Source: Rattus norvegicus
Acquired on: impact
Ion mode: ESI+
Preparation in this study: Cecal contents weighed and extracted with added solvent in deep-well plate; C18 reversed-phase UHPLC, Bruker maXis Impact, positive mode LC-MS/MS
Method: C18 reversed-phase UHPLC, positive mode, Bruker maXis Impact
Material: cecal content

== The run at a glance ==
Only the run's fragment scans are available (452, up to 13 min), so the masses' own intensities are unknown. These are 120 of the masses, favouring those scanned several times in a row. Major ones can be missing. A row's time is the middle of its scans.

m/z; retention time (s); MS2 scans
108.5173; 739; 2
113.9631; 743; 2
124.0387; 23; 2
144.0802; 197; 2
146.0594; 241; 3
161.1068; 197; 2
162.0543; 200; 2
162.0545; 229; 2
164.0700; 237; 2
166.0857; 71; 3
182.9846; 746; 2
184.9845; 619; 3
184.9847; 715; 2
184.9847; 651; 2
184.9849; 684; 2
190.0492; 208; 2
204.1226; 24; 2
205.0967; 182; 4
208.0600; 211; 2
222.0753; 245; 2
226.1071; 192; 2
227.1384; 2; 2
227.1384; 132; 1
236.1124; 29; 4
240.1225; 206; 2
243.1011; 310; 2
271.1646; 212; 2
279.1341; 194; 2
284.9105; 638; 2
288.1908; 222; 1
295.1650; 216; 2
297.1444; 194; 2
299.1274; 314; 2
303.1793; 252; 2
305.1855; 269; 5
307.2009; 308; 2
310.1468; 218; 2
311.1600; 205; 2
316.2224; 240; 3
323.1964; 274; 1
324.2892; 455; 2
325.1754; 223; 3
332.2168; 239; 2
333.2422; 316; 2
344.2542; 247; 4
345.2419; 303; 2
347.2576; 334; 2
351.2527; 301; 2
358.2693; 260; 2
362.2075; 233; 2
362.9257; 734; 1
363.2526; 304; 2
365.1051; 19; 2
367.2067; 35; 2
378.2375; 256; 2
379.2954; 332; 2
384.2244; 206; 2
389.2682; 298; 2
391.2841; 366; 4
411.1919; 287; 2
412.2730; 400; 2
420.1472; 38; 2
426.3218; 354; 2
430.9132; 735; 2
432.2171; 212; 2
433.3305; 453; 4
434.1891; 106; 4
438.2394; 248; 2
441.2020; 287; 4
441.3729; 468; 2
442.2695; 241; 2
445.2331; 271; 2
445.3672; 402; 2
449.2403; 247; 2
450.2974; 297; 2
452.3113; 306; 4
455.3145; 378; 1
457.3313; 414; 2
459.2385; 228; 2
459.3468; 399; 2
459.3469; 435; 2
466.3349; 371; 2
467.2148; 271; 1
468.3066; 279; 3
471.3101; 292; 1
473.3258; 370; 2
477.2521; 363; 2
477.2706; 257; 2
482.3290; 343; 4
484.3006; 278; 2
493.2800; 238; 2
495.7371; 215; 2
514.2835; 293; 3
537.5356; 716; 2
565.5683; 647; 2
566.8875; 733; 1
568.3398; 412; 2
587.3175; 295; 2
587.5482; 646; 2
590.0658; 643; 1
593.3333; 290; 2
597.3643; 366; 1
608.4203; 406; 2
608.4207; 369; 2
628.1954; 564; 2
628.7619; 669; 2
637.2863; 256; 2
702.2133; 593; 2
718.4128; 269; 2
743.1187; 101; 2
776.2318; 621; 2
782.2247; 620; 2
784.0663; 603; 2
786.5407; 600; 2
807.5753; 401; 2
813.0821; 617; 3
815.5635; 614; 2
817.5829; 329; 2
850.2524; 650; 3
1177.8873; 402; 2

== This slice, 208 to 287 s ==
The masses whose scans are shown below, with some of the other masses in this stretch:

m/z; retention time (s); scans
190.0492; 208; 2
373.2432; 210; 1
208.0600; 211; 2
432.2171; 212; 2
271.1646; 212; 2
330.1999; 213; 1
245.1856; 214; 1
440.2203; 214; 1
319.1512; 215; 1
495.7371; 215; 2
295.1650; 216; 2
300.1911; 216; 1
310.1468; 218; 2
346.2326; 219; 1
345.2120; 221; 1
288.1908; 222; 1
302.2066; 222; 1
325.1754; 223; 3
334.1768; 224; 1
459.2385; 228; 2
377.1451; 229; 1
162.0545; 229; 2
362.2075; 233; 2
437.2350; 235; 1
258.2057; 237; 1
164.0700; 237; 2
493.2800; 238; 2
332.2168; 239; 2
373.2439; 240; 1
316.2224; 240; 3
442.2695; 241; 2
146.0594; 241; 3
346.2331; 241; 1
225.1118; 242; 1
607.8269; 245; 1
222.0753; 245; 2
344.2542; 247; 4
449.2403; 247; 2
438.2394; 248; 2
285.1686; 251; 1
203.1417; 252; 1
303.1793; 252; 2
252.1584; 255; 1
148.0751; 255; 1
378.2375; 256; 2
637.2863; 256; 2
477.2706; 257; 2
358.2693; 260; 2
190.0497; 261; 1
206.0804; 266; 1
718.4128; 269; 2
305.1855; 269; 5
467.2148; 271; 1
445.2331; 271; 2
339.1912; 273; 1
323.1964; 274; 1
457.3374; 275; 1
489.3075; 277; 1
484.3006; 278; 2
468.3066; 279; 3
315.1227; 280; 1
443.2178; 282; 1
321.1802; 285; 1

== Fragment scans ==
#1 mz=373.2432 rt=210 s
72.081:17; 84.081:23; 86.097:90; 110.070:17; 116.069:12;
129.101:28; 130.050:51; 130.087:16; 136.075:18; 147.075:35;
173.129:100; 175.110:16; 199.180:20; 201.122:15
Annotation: Ion C17H33N4O5+, likely [M+H]+ of C17H32N4O5; structure open. (p = 0.94)

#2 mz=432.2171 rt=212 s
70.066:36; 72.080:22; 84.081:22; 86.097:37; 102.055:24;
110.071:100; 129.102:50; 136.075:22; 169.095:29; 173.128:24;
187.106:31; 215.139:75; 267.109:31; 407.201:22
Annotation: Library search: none. Formula: undetermined. By mass alone: 102.055 C4H8NO2+, 86.097 C5H12N+, 84.081 C5H10N+, 72.080 C4H10N+, 70.066 C4H8N+.

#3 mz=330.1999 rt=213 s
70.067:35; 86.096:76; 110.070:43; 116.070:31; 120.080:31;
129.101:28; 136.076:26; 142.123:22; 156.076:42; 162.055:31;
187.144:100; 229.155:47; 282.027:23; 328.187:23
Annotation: Assigned ions: 229.155 C11H21N2O3+, 187.144 C9H19N2O2+, 86.096 C5H12N+. Tentative composition C15H28N3O5+. (p = 0.73).
Candidates for C15H27N3O5 [M+H]+, with the chance of each: Thr-Ile-Pro, CCC(C)C(NC(=O)C(N)C(C)O)C(=O)N1CCCC1C(=O)O: 0.06; Thr-Leu-Pro, CC(C)CC(NC(=O)C(N)C(C)O)C(=O)N1CCCC1C(=O)O: 0.05; other: 0.89

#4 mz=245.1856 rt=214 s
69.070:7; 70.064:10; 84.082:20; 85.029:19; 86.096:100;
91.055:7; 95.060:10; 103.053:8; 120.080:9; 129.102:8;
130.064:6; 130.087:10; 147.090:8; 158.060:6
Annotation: Assigned product ions: 130.087 C6H12NO2+, 120.080 C8H10N+, 95.060 C5H7N2+, 86.096 C5H12N+, 85.029 C4H5O2+, 70.064 C4H8N+. Ion C12H25N2O3+, likely [M+H]+ of C12H24N2O3; structure open. (p = 0.91). Class: Carboxylic acids and derivatives.
Candidates for C12H24N2O3 [M+H]+, with the chance of each: H-Leu-Ile-OH, CCC(C)C(NC(=O)C(N)CC(C)C)C(=O)O: 0.07; Leucylleucine, CC(C)CC(N)C(=O)NC(CC(C)C)C(=O)O: 0.07; other: 0.86

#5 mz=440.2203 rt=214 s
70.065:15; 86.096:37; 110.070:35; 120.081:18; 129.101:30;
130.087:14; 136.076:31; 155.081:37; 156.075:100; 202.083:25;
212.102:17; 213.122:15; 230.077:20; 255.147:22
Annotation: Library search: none. Candidate ion formulas, none certain: C21H34N3O5S+, score 0.11. By mass alone: 136.076 C8H10NO+, 130.087 C6H12NO2+, 120.081 C8H10N+, 86.096 C5H12N+, 70.065 C4H8N+.

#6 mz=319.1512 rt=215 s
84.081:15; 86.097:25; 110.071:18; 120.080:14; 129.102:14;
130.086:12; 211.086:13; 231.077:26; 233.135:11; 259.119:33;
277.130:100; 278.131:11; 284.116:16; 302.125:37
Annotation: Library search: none. Candidate ion formulas, none certain: C14H19N6O3+, score 0.66. Top candidate: [M+H]+ of C14H18N6O3. Precursor loses NH3 to 302.125. By mass alone: 129.102 C6H13N2O+, 86.097 C5H12N+, 84.081 C5H10N+.

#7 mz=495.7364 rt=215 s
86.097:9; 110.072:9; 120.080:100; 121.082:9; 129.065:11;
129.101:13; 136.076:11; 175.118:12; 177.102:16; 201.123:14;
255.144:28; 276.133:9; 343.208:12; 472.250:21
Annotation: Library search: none. Formula: undetermined. By mass alone: 136.076 C8H10NO+, 120.080 C8H10N+, 86.097 C5H12N+.

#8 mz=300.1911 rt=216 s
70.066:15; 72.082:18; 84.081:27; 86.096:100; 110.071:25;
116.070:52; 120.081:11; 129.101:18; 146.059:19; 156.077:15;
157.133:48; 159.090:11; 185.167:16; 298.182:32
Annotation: Tentative composition C14H26N3O4+. (p = 0.52)

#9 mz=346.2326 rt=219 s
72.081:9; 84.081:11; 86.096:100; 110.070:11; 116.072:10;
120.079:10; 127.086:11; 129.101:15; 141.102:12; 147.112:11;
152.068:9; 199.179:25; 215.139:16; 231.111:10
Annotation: Tentative composition C16H32N3O5+. Another ion of the same compound would help confirm this. (p = 0.68)

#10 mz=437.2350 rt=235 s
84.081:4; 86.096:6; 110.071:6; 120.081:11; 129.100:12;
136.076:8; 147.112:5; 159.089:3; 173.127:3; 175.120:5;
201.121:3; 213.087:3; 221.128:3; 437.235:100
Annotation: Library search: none. Formula: undetermined. By mass alone: 120.081 C8H10N+, 86.096 C5H12N+, 84.081 C5H10N+.

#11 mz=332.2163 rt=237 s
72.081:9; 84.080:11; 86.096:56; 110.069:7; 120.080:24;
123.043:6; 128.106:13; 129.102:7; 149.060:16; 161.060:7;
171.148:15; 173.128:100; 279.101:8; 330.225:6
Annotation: Ion C15H30N3O5+, likely [M+H]+ of C15H29N3O5; structure open. (p = 0.93).
Candidates for C15H29N3O5 [M+H]+, with the chance of each: Ser-Ile-Ile, CCC(C)C(NC(=O)C(NC(=O)C(N)CO)C(C)CC)C(=O)O: 0.06; Ser-Ile-Leu, CCC(C)C(NC(=O)C(N)CO)C(=O)NC(CC(C)C)C(=O)O: 0.04; Ser-Leu-Leu, CC(C)CC(NC(=O)C(CC(C)C)NC(=O)C(N)CO)C(=O)O: 0.04; other: 0.86

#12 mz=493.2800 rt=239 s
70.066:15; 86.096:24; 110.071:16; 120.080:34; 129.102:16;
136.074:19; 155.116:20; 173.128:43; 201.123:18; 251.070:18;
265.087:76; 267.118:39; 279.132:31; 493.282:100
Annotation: Ion C28H37N4O4+, likely [M+H]+ of C28H36N4O4; structure open. A better scan would help confirm this. (p = 0.87).
Candidates for C28H36N4O4 [M+H]+, with the chance of each: O=C1C2c3cc(ccc3OC2c2ccc(O)cc2)C2CC(O)=NCCCN1CCCCNCCCN2: 0.22; O=C1CC2NCCCNCCCCN(CCCN1)C(=O)C=Cc1ccc(O)c(c1)Oc1ccc2cc1: 0.12; O=C1CC2NCCCNCCCCN(CCCN1)C(=O)C1c3c(cccc32)OC1c1ccc(O)cc1: 0.12; other: 0.54

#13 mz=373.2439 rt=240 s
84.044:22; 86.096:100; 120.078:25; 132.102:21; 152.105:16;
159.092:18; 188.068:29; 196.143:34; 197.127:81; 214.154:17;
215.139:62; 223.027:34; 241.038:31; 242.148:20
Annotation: Ion C17H33N4O5+, likely [M+H]+ of C17H32N4O5; structure open. (p = 0.90)

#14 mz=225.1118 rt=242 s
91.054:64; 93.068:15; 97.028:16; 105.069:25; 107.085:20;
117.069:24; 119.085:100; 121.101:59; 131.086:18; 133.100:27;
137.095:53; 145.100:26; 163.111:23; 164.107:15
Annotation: Ion formula C12H17O4+; adduct and structure open. (p = 1.00)

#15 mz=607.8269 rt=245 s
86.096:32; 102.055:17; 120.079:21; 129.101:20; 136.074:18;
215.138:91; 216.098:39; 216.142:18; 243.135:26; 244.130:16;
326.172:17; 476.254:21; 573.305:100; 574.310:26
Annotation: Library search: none. Formula: undetermined. By mass alone: 102.055 C4H8NO2+, 86.096 C5H12N+.

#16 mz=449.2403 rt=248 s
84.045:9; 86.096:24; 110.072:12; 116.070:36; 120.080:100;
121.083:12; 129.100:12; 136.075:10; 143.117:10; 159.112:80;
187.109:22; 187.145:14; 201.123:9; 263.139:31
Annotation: Ion C22H33N4O6+, likely [M+H]+ of C22H32N4O6; structure open. (p = 0.90).
Candidates for C22H32N4O6 [M+H]+, with the chance of each: CC(C)C(NC(=O)C(N)CO)C(=O)NC(Cc1ccccc1)C(=O)N1CCCC1C(=O)O (in silico): 0.19; other: 0.81

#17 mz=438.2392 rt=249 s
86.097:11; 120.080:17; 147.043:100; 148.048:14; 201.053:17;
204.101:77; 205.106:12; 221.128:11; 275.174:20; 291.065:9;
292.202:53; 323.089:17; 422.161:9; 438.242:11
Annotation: Marker ions: 147.043 coumaroyl acylium. Level 3: C25H31N3O4 | [M+H]+ | Dicoumaroyl Spermidine or isomer | O=C(C=Cc1ccc(O)cc1)NCCCCNCCCNC(=O)C=Cc1ccc(O)cc1. (Benzenoids > Benzene and substituted derivatives)

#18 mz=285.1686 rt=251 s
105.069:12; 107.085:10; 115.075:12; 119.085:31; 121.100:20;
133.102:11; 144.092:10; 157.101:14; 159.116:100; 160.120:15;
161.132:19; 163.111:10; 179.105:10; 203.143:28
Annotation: Ion formula C15H25O5+; adduct and structure open. (p = 1.00)

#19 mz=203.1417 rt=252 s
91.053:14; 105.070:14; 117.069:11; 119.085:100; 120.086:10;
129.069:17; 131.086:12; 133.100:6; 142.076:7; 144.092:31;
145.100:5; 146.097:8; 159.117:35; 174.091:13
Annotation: Ion formula C14H19O+; adduct and structure open. (p = 0.99)

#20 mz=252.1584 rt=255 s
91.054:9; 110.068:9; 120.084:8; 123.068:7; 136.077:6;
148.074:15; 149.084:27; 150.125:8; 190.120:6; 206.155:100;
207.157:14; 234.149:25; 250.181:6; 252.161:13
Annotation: Ion C14H22NO3+, likely [M+H]+ of C14H21NO3; structure open. (p = 0.95)

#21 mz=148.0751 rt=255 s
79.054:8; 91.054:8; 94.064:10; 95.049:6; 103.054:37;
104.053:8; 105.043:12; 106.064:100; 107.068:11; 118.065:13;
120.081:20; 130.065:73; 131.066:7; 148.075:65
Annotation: Assigned ions: 130.065 C9H8N+, 106.064 C7H8N+, 103.054 C8H7+. Ion formula C9H10NO+; adduct and structure open. (p = 1.00) Class: Quinolines and derivatives.

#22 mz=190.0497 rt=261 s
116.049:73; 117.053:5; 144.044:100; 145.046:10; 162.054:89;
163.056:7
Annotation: Tentatively Kynurenic acid, O=C(O)c1cc(=O)c2ccccc2[nH]1 or a related isomer (C10H7NO3, [M+H]+). (p = 0.53). Class: Quinolines and derivatives.
Candidates for C10H7NO3 [M+H]+, with the chance of each: Kynurenic acid, O=C(O)c1cc(=O)c2ccccc2[nH]1: 0.39; 8-hydroxy-2-quinolinecarboxylic acid, O=C(O)c1ccc2cccc(O)c2n1: 0.05; other: 0.56

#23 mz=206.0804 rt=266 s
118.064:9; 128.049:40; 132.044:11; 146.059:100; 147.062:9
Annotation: Tentatively Methyl oxindole-3-acetate, COC(=O)CC1C(=O)Nc2ccccc21 (C11H11NO3, [M+H]+). (p = 0.70). Class: Indoles and derivatives.
Candidates for C11H11NO3 [M+H]+, with the chance of each: Methyl oxindole-3-acetate, COC(=O)CC1C(=O)Nc2ccccc21: 0.70; 2-(4-oxo-2,3-dihydro-1H-quinolin-2-yl)acetic acid, O=C(O)CC1CC(=O)c2ccccc2N1: 0.04; other: 0.26

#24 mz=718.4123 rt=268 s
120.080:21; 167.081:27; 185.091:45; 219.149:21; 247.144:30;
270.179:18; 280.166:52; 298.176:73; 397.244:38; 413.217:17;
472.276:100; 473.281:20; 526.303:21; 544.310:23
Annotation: Peaks explained: 247.144 C14H19N2O2+, 185.091 C8H13N2O3+, 167.081 C8H11N2O2+. Ion C35H56N7O9+, likely [M+H]+ of C35H55N7O9; structure open. (p = 0.95). Class: Polypeptides.
Candidates for C35H55N7O9 [M+H]+, with the chance of each: CC(C)CC(NC(=O)C(CO)NC(=O)C1CCCN1C(=O)C(Cc1ccccc1)NC(=O)C(N)C(C)C)C(=O)NC(C(=O)NCC(=O)O)C(C)C (in silico): 0.14; other: 0.86

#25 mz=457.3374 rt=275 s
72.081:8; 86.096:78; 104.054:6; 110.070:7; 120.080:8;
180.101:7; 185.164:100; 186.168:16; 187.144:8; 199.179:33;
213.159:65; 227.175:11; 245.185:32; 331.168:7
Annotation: Ion C23H45N4O5+, likely [M+H]+ of C23H44N4O5; structure open. (p = 0.96)

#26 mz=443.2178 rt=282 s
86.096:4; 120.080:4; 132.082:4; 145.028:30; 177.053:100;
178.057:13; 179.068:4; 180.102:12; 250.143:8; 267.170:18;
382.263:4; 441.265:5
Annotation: Fragments: 267.170 C14H23N2O3+, 180.102 C10H14NO2+, 177.053 C10H9O3+, 145.028 C9H5O2+. Ion formula C24H31N2O6+; adduct and structure open. (p = 0.95) Class: Cinnamic acids and derivatives.

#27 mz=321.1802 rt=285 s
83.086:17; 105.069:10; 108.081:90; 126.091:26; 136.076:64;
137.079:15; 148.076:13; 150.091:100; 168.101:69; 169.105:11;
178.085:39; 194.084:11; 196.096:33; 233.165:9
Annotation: Ion C17H25N2O4+, likely [M+H]+ of C17H24N2O4; structure open. (p = 0.89)

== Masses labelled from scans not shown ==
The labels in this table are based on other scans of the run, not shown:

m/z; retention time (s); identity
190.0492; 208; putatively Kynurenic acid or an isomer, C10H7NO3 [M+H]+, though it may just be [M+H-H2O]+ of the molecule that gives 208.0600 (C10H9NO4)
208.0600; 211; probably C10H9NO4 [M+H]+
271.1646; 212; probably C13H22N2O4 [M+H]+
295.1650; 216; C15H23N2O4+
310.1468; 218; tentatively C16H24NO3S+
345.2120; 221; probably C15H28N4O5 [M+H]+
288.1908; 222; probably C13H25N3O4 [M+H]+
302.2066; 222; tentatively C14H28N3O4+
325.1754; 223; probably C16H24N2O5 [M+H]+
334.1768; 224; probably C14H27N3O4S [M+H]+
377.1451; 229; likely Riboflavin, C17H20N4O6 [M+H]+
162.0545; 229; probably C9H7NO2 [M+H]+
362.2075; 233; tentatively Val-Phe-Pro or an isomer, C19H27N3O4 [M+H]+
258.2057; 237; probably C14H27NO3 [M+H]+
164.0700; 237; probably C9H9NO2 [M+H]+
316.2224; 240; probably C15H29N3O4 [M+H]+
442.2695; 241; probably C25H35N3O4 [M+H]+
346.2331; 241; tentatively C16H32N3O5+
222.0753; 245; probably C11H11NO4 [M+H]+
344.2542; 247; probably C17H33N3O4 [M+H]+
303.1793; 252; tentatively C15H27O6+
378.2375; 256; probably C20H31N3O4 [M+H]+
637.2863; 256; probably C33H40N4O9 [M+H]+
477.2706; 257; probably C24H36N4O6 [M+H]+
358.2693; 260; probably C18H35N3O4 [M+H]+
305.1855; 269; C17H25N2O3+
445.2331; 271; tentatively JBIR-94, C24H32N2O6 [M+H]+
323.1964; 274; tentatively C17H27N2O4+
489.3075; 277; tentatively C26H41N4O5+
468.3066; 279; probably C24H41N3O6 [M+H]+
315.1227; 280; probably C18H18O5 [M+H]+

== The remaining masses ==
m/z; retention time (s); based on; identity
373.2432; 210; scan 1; probably C17H32N4O5 [M+H]+
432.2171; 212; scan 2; unlabelled
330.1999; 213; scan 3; tentatively C15H28N3O5+
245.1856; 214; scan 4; probably C12H24N2O3 [M+H]+
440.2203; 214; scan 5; unlabelled
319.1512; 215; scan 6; unlabelled
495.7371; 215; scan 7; unlabelled
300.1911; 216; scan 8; tentatively C14H26N3O4+
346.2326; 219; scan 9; tentatively C16H32N3O5+
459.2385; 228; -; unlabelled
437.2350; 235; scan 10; unlabelled
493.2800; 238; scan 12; probably C28H36N4O4 [M+H]+
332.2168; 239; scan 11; probably C15H29N3O5 [M+H]+
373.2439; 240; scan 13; probably C17H32N4O5 [M+H]+
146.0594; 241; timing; probably [M+H-H2O]+ of the molecule that gives 164.0700 (C9H9NO2)
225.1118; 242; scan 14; C12H17O4+
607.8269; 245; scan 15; unlabelled
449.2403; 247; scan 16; probably C22H32N4O6 [M+H]+
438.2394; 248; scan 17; tentatively Dicoumaroyl Spermidine or an isomer, C25H31N3O4 [M+H]+
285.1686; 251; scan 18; C15H25O5+
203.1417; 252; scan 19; C14H19O+
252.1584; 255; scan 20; probably C14H21NO3 [M+H]+
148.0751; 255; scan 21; C9H10NO+
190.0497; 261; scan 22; tentatively Kynurenic acid or an isomer, C10H7NO3 [M+H]+
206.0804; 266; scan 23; tentatively Methyl oxindole-3-acetate, C11H11NO3 [M+H]+
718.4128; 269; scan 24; probably C35H55N7O9 [M+H]+
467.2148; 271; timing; probably [M+Na]+ of the molecule that gives 445.2331 (tentatively JBIR-94)
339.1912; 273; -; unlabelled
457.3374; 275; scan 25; probably C23H44N4O5 [M+H]+
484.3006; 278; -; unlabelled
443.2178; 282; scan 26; C24H31N2O6+
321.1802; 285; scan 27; probably C17H24N2O4 [M+H]+

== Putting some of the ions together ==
- At 237 s, 2 masses probably come from one molecule, C9H9NO2: 164.0700 [M+H]+ and 146.0594 [M+H-H2O]+.
- At 271 s, 2 masses probably come from one molecule, tentatively JBIR-94 (C24H32N2O6): 445.2331 [M+H]+ and 467.2148 [M+Na]+.